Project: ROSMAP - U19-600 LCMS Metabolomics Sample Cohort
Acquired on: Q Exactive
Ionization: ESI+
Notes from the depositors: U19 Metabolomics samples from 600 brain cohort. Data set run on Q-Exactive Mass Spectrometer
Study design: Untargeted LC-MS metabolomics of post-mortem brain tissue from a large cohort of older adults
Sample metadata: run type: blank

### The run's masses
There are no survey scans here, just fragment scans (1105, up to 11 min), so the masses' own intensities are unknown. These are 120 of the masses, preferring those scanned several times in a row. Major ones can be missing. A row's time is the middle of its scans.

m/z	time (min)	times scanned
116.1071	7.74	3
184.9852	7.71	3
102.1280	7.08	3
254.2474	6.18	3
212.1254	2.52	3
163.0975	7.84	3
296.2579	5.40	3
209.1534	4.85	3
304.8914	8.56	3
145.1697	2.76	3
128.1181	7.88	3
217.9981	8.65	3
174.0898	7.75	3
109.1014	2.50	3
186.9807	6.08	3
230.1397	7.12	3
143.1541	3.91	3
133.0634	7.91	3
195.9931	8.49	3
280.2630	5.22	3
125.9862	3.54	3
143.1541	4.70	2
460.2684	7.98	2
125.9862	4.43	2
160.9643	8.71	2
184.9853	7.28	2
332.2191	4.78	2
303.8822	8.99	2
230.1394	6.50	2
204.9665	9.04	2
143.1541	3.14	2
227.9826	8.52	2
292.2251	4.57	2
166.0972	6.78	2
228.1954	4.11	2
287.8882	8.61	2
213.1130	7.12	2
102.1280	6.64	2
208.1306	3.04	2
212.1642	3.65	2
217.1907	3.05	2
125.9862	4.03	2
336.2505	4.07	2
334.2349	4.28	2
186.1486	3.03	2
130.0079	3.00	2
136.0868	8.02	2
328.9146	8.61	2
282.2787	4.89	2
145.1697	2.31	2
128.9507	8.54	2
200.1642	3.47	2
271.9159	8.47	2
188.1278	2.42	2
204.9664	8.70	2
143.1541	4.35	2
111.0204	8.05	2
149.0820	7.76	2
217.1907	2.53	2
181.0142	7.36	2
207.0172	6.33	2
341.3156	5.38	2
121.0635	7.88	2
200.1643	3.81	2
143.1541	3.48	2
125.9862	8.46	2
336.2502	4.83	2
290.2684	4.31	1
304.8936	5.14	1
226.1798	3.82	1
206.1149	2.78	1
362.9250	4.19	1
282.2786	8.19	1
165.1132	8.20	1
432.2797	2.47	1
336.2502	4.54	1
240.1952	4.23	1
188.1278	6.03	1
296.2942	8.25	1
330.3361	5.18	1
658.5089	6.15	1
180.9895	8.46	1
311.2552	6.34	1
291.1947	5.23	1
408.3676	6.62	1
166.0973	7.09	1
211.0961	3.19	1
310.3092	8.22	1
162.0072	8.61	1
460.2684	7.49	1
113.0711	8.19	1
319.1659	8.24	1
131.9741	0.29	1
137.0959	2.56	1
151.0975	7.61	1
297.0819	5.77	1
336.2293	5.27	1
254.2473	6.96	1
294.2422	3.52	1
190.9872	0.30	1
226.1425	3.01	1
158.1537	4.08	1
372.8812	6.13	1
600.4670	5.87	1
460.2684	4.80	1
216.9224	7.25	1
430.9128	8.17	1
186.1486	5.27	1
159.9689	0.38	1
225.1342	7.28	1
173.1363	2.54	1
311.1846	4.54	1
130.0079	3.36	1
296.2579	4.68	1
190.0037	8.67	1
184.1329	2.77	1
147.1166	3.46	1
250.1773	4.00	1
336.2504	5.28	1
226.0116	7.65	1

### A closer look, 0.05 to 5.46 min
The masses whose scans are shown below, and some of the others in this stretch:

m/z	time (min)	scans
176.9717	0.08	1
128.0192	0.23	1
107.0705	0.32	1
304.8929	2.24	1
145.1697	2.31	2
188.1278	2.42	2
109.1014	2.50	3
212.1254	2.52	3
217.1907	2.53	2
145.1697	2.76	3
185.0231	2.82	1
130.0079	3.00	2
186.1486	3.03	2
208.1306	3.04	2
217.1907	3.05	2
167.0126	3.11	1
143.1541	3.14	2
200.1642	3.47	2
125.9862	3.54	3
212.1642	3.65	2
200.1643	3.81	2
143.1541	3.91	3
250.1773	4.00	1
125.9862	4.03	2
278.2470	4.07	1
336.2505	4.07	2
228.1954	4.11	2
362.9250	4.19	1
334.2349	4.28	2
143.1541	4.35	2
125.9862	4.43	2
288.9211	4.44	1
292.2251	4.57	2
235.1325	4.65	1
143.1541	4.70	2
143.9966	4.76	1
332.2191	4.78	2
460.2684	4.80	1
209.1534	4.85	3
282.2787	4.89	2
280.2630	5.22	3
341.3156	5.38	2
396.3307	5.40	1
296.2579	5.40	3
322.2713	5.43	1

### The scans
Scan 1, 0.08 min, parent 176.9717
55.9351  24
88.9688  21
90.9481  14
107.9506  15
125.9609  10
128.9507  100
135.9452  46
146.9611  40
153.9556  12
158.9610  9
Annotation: Reads as inorganic or metal-containing ion. (p = 0.80)

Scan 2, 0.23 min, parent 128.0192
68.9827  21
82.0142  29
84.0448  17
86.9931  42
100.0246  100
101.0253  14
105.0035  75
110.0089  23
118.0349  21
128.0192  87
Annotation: Reads as magnesium adduct ion (MgC3H6NO3+). (p = 0.73)

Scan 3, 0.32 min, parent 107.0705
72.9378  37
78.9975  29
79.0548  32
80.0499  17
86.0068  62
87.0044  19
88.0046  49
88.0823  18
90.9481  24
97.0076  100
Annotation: The ion is C4H11O3+. This scan alone may not settle the call. Some main peaks are unassigned, so the spectrum may be mixed.

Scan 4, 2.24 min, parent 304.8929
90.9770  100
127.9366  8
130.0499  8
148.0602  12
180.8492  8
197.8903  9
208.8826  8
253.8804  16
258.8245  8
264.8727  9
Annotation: Reads as inorganic or metal-containing ion. (p = 0.80)

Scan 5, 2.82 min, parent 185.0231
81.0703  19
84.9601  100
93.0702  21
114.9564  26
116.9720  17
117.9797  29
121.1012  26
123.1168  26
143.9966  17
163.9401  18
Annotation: Reads as inorganic or metal-containing ion. This scan alone may not settle the call. (p = 0.78)

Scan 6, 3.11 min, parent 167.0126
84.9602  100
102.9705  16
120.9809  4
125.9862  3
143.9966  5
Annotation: Reads as inorganic or metal-containing ion. (p = 0.80)

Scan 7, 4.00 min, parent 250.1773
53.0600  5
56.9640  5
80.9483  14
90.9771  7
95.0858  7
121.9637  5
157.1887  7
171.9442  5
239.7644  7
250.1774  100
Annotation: The ion is C13H25NNaO2+. This ion alone may not settle the call.

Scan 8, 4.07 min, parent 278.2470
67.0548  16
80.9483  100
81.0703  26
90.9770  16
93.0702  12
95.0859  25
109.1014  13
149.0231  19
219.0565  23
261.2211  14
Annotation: Tentative composition C18H32NO+. Some main peaks are unassigned, so the spectrum may be mixed.

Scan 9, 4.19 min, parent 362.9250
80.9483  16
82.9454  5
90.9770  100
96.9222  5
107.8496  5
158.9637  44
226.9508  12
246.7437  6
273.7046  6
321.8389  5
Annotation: Reads as salt cluster ion. (p = 0.94)

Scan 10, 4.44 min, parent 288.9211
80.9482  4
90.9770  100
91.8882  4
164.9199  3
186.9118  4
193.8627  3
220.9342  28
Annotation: Reads as inorganic or metal-containing ion. (p = 0.80)

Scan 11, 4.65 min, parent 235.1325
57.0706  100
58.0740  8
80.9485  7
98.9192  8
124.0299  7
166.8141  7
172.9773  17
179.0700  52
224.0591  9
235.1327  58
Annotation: Ion C14H19O3+, likely [M+H]+ of C14H18O3; structure open. This scan alone may not settle the call. (p = 0.87).
Peak formulas, by exact mass:
  57.0706: C4H9+
  179.0700: C10H11O3+ (C4H8 lost)
  235.1327: C14H19O3+ (precursor)

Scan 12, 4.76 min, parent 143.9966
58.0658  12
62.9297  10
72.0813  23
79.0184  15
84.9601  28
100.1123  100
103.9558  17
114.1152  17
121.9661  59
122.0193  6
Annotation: Unassigned.

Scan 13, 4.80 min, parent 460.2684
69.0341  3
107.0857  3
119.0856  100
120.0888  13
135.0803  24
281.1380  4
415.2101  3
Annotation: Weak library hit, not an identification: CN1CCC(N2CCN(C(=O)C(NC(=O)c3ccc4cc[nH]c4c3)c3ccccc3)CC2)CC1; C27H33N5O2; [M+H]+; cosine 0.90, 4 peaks.

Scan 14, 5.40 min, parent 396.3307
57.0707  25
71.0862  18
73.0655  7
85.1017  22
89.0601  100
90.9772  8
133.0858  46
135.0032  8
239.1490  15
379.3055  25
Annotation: [M+NH4]+ of C20H42O6; a weak lead is 2-[2-[2-[2-(2-decoxyethoxy)ethoxy]ethoxy]ethoxy]ethanol, CCCCCCCCCCOCCOCCOCCOCCOCCO or something close to it. (p = 0.50). Class: Organooxygen compounds.
Peak formulas, by exact mass:
  57.0707: C4H9+
  71.0862: C5H11+
  73.0655: C4H9O+
  85.1017: C6H13+
  89.0601: C4H9O2+
  133.0858: C6H13O3+
  239.1490: C10H23O6+
  379.3055: C20H43O6+ (NH3 lost)

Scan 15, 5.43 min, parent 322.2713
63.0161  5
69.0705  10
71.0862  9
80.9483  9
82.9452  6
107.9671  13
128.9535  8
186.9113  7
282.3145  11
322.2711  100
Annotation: The ion is C18H37NNaO2+. This ion alone may not settle the call.

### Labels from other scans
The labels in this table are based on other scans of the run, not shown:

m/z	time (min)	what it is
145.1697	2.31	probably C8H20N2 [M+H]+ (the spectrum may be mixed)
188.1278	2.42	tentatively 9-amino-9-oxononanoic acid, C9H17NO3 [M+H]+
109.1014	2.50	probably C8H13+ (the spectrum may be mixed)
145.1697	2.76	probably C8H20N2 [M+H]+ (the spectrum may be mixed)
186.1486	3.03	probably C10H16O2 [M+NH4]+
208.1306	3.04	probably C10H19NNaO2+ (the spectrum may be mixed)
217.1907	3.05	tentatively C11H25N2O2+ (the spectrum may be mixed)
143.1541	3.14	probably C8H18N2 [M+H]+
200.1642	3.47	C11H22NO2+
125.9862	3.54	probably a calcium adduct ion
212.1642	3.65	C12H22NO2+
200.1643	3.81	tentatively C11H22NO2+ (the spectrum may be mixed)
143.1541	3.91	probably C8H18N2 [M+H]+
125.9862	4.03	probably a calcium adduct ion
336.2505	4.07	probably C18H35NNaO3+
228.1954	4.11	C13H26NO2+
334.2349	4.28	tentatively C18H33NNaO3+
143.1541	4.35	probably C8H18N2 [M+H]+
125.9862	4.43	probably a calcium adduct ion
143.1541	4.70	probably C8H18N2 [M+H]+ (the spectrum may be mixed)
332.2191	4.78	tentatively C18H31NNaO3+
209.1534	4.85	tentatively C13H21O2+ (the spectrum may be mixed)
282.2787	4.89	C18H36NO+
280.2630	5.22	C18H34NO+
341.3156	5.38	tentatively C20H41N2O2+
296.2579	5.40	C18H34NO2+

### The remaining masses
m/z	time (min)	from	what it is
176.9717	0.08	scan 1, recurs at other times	probably an inorganic or metal-containing ion (perhaps background, or a peak's tail)
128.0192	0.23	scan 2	probably a magnesium adduct ion
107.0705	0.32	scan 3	probably C4H11O3+ (the spectrum may be mixed)
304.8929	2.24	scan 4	probably an inorganic or metal-containing ion
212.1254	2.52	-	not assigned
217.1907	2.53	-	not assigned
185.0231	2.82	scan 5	probably an inorganic or metal-containing ion
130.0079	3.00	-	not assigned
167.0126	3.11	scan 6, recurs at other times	probably an inorganic or metal-containing ion (perhaps background, or a peak's tail)
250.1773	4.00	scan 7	probably C13H25NNaO2+
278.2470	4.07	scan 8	tentatively C18H32NO+ (the spectrum may be mixed)
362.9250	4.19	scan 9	probably a salt cluster ion
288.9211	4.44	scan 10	probably an inorganic or metal-containing ion
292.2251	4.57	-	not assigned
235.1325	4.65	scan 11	probably C14H18O3 [M+H]+
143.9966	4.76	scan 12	not assigned
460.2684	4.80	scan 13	not assigned
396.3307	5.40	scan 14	tentatively 2-[2-[2-[2-(2-decoxyethoxy)ethoxy]ethoxy]ethoxy]ethanol or an isomer, C20H42O6 [M+NH4]+, usually a lab contaminant
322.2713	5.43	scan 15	probably C18H37NNaO2+